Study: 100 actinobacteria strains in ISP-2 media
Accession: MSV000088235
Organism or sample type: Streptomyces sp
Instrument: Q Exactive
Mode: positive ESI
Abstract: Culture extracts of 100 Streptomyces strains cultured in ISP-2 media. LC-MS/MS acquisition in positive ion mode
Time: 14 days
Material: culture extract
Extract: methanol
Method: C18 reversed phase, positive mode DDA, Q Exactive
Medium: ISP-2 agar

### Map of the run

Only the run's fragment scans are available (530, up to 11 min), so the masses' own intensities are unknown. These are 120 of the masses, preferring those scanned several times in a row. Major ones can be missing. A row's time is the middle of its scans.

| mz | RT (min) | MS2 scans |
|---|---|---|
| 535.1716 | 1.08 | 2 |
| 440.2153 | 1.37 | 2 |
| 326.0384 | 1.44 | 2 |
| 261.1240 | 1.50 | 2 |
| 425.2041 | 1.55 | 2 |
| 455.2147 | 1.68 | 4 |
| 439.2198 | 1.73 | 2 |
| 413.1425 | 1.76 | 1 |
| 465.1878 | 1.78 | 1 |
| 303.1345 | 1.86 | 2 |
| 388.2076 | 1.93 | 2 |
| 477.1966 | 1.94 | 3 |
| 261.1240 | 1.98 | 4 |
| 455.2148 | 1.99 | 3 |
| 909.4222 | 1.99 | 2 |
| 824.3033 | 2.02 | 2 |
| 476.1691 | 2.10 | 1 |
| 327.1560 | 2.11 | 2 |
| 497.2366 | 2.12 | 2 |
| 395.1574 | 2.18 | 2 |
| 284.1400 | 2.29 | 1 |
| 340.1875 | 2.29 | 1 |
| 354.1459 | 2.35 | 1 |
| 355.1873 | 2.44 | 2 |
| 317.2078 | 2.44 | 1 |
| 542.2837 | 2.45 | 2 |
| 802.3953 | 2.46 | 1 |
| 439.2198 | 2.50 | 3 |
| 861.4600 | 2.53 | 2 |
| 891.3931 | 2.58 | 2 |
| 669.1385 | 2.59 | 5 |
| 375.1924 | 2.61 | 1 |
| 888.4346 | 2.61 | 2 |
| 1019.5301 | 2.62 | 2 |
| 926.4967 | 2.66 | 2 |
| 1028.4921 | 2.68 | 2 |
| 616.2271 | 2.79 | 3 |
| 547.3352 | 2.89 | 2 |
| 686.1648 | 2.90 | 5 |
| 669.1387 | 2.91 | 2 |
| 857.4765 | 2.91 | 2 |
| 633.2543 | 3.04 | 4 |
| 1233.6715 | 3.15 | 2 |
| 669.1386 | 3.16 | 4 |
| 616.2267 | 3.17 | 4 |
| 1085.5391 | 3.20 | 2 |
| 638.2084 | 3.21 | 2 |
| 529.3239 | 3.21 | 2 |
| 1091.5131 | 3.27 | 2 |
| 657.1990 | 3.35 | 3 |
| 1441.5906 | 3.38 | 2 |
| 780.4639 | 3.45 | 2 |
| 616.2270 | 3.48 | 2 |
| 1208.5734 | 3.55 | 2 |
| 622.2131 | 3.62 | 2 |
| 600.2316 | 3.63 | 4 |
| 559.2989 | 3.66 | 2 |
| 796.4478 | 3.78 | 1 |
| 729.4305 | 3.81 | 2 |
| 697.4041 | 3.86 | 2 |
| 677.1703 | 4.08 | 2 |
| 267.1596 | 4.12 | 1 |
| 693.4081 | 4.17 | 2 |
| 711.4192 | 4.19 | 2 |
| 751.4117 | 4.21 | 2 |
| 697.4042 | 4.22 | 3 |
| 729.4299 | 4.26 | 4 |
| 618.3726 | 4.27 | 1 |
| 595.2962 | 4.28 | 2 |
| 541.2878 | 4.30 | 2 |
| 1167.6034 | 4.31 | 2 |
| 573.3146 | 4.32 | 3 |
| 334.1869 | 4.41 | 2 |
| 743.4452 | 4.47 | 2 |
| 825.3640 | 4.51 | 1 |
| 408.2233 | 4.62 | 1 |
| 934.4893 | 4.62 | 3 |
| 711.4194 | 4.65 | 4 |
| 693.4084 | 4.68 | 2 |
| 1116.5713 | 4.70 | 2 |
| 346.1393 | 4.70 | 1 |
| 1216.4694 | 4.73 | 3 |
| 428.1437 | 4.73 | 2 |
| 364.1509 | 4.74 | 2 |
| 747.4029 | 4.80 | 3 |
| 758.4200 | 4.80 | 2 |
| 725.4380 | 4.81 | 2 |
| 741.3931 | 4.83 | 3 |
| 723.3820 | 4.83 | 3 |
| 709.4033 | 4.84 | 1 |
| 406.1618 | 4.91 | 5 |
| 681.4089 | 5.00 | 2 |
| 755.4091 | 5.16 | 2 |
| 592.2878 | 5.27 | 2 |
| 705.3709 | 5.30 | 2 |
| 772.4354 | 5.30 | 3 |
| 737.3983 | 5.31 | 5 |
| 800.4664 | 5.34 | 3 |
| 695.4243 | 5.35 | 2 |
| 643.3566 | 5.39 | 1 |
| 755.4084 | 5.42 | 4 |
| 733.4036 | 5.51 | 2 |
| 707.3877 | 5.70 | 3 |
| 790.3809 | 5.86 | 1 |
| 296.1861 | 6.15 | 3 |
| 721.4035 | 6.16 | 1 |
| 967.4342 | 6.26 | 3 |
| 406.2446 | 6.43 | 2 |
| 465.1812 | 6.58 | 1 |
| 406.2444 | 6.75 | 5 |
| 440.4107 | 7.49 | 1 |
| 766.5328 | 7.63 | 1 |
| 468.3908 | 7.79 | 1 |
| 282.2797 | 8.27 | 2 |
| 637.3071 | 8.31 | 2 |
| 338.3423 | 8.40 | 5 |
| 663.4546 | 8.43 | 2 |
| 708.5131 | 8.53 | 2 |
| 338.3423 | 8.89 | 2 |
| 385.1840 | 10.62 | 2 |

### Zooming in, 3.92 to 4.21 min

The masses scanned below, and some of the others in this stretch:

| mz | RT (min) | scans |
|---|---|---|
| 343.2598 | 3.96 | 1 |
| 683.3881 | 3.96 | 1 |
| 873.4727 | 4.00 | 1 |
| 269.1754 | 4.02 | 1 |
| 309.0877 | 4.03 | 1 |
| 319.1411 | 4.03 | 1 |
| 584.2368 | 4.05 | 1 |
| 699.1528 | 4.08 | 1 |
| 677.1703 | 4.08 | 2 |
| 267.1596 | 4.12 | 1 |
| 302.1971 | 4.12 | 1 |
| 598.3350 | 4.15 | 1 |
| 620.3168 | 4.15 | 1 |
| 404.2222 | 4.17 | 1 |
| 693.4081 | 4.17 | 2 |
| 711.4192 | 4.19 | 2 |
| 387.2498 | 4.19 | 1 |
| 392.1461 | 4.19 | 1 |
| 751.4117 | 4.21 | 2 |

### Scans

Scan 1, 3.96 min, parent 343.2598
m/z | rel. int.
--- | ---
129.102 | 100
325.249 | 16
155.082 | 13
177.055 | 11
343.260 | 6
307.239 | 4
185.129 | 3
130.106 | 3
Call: Ion C18H35N2O4+, likely [M+H]+ of C18H34N2O4; structure open. Class: Carboxylic acids and derivatives.
Fragment ions: m/z 129.102 C6H13N2O+; m/z 155.082 C7H11N2O2+; m/z 177.055 C10H9O3+; m/z 325.249 C18H33N2O3+ loss of H2O; m/z 343.260 C18H35N2O4+ (precursor)

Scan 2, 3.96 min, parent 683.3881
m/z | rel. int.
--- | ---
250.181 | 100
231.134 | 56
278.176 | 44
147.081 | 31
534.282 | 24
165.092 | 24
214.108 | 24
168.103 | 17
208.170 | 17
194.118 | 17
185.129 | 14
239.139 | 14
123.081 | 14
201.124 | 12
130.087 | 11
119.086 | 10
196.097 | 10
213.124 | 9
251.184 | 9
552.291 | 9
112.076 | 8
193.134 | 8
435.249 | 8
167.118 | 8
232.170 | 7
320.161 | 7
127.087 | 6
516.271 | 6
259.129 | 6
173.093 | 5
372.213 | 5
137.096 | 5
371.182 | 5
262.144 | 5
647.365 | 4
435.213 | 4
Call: Low-mass fragments fit 168.103 C9H14NO2+, 167.118 C9H15N2O+, 137.096 C9H13O+, 130.087 C6H12NO2+, 127.087 C6H11N2O+, 123.081 C8H11O+, 119.086 C9H11+, 112.076 C6H10NO+.

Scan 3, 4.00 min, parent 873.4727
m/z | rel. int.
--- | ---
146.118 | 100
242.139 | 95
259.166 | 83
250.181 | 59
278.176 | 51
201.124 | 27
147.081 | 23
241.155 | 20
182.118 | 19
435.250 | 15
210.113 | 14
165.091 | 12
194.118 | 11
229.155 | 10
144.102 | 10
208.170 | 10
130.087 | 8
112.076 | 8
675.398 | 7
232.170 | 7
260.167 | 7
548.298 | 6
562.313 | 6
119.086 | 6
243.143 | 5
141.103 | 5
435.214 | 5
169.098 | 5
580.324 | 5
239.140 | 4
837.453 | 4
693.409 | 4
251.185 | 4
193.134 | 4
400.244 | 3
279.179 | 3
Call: Low-mass fragments fit 146.118 C7H16NO2+, 144.102 C7H14NO2+, 141.103 C7H13N2O+, 130.087 C6H12NO2+, 119.086 C9H11+, 112.076 C6H10NO+.

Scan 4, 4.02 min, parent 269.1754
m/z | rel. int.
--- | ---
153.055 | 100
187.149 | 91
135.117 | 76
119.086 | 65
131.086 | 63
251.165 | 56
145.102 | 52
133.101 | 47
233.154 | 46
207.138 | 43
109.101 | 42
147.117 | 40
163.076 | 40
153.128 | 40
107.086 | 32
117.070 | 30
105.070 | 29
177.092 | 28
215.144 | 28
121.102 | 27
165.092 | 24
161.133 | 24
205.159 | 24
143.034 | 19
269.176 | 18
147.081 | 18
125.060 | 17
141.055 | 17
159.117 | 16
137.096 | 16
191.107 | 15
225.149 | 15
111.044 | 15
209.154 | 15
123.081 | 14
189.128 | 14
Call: Composition C15H25O4+; not identified further.
Fragment ions: m/z 105.070 C8H9+; m/z 107.086 C8H11+; m/z 109.101 C8H13+; m/z 111.044 C6H7O2+; m/z 117.070 C9H9+; m/z 119.086 C9H11+; m/z 121.102 C9H13+; m/z 123.081 C8H11O+; m/z 125.060 C7H9O2+; m/z 131.086 C10H11+; m/z 133.101 C10H13+; m/z 135.117 C10H15+; m/z 137.096 C9H13O+; m/z 141.055 C7H9O3+; m/z 143.034 C6H7O4+; m/z 145.102 C11H13+; m/z 147.081 C10H11O+; m/z 147.117 C11H15+; m/z 153.055 C8H9O3+; m/z 153.128 C10H17O+; m/z 159.117 C12H15+; m/z 161.133 C12H17+; m/z 165.092 C10H13O2+; m/z 187.149 C14H19+; m/z 189.128 C13H17O+; m/z 191.107 C12H15O2+; m/z 205.159 C14H21O+ loss of CH2O2 + H2O; m/z 207.138 C13H19O2+ loss of C2H6O2; m/z 209.154 C13H21O2+ loss of C2H4O2; m/z 215.144 C15H19O+ loss of 3 H2O; m/z 225.149 C13H21O3+ loss of C2H4O; m/z 233.154 C15H21O2+ loss of 2 H2O; m/z 251.165 C15H23O3+ loss of H2O; m/z 269.176 C15H25O4+ (precursor)

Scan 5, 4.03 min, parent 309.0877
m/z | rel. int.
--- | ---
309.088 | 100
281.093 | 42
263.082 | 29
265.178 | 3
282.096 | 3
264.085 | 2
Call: [M+H]+ of C17H12N2O4, probably Flazin, O=C(O)c1cc2c([nH]c3ccccc32)c(-c2ccc(CO)o2)n1.
Fragment ions: m/z 263.082 C16H11N2O2+ loss of CH2O2; m/z 281.093 C16H13N2O3+ loss of CO; m/z 309.088 C17H13N2O4+ (precursor)
Structure candidates for C17H12N2O4 [M+H]+, most likely first: Flazin, O=C(O)c1cc2c([nH]c3ccccc32)c(-c2ccc(CO)o2)n1, p=0.76; something else, p=0.24

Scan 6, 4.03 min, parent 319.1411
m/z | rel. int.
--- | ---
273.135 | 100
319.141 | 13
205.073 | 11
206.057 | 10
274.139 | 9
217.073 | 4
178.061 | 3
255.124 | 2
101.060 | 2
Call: Ion C15H19N4O4+, likely [M+H]+ of C15H18N4O4; structure open.
Fragment ions: m/z 205.073 C9H9N4O2+; m/z 206.057 C9H8N3O3+; m/z 273.135 C14H17N4O2+ loss of CH2O2; m/z 319.141 C15H19N4O4+ (precursor)
Structure candidates for C15H18N4O4 [M+H]+, most likely first: CCC(C)C(NC(=O)c1ccc2nc(C)[nH]c(=O)c2n1)C(=O)O (in silico), p=0.15; something else, p=0.85

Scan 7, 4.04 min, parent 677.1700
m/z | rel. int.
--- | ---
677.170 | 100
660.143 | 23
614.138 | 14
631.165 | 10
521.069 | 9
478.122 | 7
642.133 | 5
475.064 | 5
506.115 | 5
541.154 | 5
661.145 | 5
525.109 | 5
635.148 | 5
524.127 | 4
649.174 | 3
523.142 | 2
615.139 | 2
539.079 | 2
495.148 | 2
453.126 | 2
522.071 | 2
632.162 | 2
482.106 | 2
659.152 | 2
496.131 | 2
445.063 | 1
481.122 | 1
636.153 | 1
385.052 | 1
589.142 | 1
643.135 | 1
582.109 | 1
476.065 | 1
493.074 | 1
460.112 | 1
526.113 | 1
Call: Losses from the precursor: NH3 to 660.143, CO to 649.174, H2O + NH3 to 642.133, CH2O2 to 631.165. Ranked ion formulas (unconfirmed): C32H29N4O13+, score 0.16; C25H34N4O16P+, score 0.09.

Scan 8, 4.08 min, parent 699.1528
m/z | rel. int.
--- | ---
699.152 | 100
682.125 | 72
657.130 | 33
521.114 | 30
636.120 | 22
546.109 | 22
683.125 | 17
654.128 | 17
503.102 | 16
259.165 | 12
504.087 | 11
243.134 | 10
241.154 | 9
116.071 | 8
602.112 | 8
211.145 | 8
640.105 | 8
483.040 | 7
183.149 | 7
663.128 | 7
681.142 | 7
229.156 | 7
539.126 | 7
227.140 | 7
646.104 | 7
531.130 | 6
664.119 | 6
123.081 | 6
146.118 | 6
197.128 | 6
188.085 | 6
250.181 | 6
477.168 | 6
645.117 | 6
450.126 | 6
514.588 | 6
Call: Losses from the precursor: NH3 to 682.125, H2O to 681.142. Low-mass fragments fit 146.118 C7H16NO2+, 123.081 C8H11O+, 116.071 C5H10NO2+. Ranked ion formulas (unconfirmed): C28H31N2O19+, score 0.27.

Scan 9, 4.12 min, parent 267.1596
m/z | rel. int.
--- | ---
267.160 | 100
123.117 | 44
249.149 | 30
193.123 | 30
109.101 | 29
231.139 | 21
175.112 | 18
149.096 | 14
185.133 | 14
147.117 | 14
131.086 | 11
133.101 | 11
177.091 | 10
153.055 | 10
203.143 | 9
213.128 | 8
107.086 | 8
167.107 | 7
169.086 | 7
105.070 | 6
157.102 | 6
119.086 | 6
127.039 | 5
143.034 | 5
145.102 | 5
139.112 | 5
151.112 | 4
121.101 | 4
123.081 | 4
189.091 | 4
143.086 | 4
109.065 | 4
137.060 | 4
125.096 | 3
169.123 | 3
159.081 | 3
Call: Composition C15H23O4+; not identified further.
Fragment ions: m/z 105.070 C8H9+; m/z 107.086 C8H11+; m/z 109.065 C7H9O+; m/z 109.101 C8H13+; m/z 119.086 C9H11+; m/z 121.101 C9H13+; m/z 123.081 C8H11O+; m/z 123.117 C9H15+; m/z 125.096 C8H13O+; m/z 127.039 C6H7O3+; m/z 131.086 C10H11+; m/z 133.101 C10H13+; m/z 137.060 C8H9O2+; m/z 139.112 C9H15O+; m/z 143.034 C6H7O4+; m/z 143.086 C11H11+; m/z 145.102 C11H13+; m/z 147.117 C11H15+; m/z 149.096 C10H13O+; m/z 151.112 C10H15O+; m/z 153.055 C8H9O3+; m/z 157.102 C12H13+; m/z 167.107 C10H15O2+; m/z 169.086 C9H13O3+ loss of C6H10O; m/z 169.123 C10H17O2+ loss of C5H6O2; m/z 175.112 C12H15O+ loss of C3H8O3; m/z 177.091 C11H13O2+ loss of C4H10O2; m/z 185.133 C14H17+; m/z 189.091 C12H13O2+; m/z 193.123 C12H17O2+ loss of C3H6O2; m/z 203.143 C14H19O+ loss of CH2O2 + H2O; m/z 213.128 C15H17O+ loss of 3 H2O; m/z 231.139 C15H19O2+ loss of 2 H2O; m/z 249.149 C15H21O3+ loss of H2O; m/z 267.160 C15H23O4+ (precursor)

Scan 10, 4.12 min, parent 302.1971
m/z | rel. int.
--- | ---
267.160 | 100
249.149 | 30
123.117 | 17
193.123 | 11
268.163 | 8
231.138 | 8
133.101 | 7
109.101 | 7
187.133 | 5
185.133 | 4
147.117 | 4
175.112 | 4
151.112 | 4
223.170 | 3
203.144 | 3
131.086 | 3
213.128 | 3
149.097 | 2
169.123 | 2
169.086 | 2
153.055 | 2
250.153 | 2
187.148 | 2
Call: Ion C15H28NO5+, likely [M+NH4]+ of C15H24O5; structure open.
Fragment ions: m/z 109.101 C8H13+; m/z 123.117 C9H15+; m/z 133.101 C10H13+; m/z 147.117 C11H15+; m/z 185.133 C14H17+; m/z 187.133 C10H19O3+; m/z 193.123 C12H17O2+; m/z 231.138 C15H19O2+; m/z 249.149 C15H21O3+ loss of 2 H2O + NH3; m/z 267.160 C15H23O4+ loss of H2O + NH3

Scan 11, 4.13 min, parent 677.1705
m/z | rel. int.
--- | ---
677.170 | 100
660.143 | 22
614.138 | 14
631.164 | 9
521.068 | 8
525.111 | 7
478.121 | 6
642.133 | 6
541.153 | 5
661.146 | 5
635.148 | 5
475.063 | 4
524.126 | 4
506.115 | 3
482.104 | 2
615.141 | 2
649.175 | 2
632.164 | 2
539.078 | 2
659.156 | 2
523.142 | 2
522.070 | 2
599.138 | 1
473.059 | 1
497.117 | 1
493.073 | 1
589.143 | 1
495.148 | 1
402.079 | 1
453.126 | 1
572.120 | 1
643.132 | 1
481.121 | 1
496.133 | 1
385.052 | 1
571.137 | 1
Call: Losses from the precursor: NH3 to 660.143, CO to 649.175, H2O + NH3 to 642.133, CH2O2 to 631.164.

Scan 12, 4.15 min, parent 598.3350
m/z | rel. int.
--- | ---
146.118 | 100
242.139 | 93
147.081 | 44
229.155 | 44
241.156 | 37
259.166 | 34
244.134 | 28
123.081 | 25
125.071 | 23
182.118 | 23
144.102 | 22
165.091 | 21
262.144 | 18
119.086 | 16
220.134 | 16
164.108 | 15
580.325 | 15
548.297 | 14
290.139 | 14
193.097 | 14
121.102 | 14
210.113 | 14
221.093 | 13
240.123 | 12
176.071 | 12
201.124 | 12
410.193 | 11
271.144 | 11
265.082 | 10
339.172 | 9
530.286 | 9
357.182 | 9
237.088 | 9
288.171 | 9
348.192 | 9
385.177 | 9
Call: Losses from the precursor: H2O to 580.325. Low-mass fragments fit 164.108 C10H14NO+, 146.118 C7H16NO2+, 144.102 C7H14NO2+, 125.071 C6H9N2O+, 123.081 C8H11O+, 121.102 C9H13+, 119.086 C9H11+.

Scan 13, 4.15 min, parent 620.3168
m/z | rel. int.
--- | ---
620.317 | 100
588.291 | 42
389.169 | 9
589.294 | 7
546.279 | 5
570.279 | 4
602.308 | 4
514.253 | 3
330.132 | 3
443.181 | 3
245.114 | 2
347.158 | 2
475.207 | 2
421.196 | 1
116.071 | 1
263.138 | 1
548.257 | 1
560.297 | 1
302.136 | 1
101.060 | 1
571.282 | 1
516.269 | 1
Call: Formula C33H39F2N7O3 ([M+H]+), rings plus double bonds: 17. No structure assigned.
Fragment ions: m/z 330.132 C14H16N7O3+; m/z 347.158 C19H21F2N2O2+; m/z 389.169 C21H23F2N2O3+; m/z 514.253 C29H30F2N7+; m/z 570.279 C32H34F2N7O+; m/z 588.291 C32H36F2N7O2+ loss of CH4O; m/z 602.308 C33H38F2N7O2+ loss of H2O; m/z 620.317 C33H40F2N7O3+ (precursor)

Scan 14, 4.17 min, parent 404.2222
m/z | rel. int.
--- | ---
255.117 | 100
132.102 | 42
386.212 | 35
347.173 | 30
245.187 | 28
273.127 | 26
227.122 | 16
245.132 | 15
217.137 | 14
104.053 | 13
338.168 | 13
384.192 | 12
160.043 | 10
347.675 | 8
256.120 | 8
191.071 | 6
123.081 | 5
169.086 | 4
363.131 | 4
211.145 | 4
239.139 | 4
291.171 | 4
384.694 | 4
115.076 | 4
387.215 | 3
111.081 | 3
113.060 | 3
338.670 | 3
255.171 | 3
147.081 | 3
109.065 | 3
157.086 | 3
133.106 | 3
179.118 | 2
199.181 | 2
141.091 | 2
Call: [M+H]+ of C18H33N3O5S; a weak lead is CSCCC(NC=O)C(=O)NC(CC(C)C)C(=O)NC(CC(C)C)C(=O)O or something close to it.
Fragment ions: m/z 104.053 C4H10NS+; m/z 123.081 C8H11O+; m/z 132.102 C6H14NO2+; m/z 160.043 C6H10NO2S+; m/z 169.086 C9H13O3+; m/z 191.071 C11H11O3+; m/z 211.145 C11H19N2O2+; m/z 217.137 C10H21N2OS+; m/z 227.122 C11H19N2OS+; m/z 239.139 C12H19N2O3+; m/z 245.132 C11H21N2O2S+; m/z 245.187 C12H25N2O3+; m/z 255.117 C12H19N2O2S+; m/z 273.127 C12H21N2O3S+; m/z 386.212 C18H32N3O4S+ loss of H2O

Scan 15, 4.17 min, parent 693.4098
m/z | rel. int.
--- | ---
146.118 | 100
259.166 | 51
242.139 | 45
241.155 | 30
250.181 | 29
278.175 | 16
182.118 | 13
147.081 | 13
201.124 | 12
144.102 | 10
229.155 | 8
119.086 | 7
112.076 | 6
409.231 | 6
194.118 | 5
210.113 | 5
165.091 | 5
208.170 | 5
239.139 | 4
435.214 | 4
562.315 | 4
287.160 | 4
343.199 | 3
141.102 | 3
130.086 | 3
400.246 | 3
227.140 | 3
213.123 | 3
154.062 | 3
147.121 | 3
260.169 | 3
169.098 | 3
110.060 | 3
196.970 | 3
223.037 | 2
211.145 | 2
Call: Low-mass fragments fit 146.118 C7H16NO2+, 144.102 C7H14NO2+, 119.086 C9H11+, 112.076 C6H10NO+.

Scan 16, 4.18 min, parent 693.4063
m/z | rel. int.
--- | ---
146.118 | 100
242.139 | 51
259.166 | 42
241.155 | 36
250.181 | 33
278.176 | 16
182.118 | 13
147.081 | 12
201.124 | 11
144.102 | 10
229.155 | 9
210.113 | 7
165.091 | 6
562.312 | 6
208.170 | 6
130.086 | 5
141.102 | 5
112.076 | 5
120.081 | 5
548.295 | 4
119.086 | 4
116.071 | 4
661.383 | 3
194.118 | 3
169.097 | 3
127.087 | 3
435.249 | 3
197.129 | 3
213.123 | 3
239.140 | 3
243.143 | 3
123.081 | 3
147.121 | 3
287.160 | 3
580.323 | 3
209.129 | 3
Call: Low-mass fragments fit 146.118 C7H16NO2+, 144.102 C7H14NO2+, 130.086 C6H12NO2+. Ranked ion formulas (unconfirmed): C35H57N4O10+, score 0.22.

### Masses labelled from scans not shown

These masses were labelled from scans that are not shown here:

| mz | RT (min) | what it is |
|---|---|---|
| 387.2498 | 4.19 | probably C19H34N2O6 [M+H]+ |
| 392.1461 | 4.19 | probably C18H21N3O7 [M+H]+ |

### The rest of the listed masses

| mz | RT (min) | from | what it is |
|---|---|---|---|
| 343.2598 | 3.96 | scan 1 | probably C18H34N2O4 [M+H]+ |
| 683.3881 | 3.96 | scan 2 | unlabelled |
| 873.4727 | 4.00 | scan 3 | unlabelled |
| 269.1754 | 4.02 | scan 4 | C15H25O4+ |
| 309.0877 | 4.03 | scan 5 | likely Flazin, C17H12N2O4 [M+H]+ |
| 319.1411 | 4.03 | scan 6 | probably C15H18N4O4 [M+H]+ |
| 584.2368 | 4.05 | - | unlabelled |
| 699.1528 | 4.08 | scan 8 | unlabelled |
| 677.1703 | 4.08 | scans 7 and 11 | unlabelled |
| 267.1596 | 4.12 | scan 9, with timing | probably [M+H-H2O]+ of the molecule that gives 302.1971 (C15H24O5) |
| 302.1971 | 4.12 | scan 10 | probably C15H24O5 [M+NH4]+ |
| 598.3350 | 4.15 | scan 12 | unlabelled |
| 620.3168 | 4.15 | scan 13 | probably C33H39F2N7O3 [M+H]+ |
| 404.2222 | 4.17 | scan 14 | tentatively CSCCC(NC=O)C(=O)NC(CC(C)C)C(=O)NC(CC(C)C)C(=O)O or an isomer, C18H33N3O5S [M+H]+ |
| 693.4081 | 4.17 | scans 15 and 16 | unlabelled |
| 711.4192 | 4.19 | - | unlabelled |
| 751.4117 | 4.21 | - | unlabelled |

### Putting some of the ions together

- At 4.12 min, 2 masses probably come from one molecule, C15H24O5: 302.1971 [M+NH4]+ and 267.1596 [M+H-H2O]+.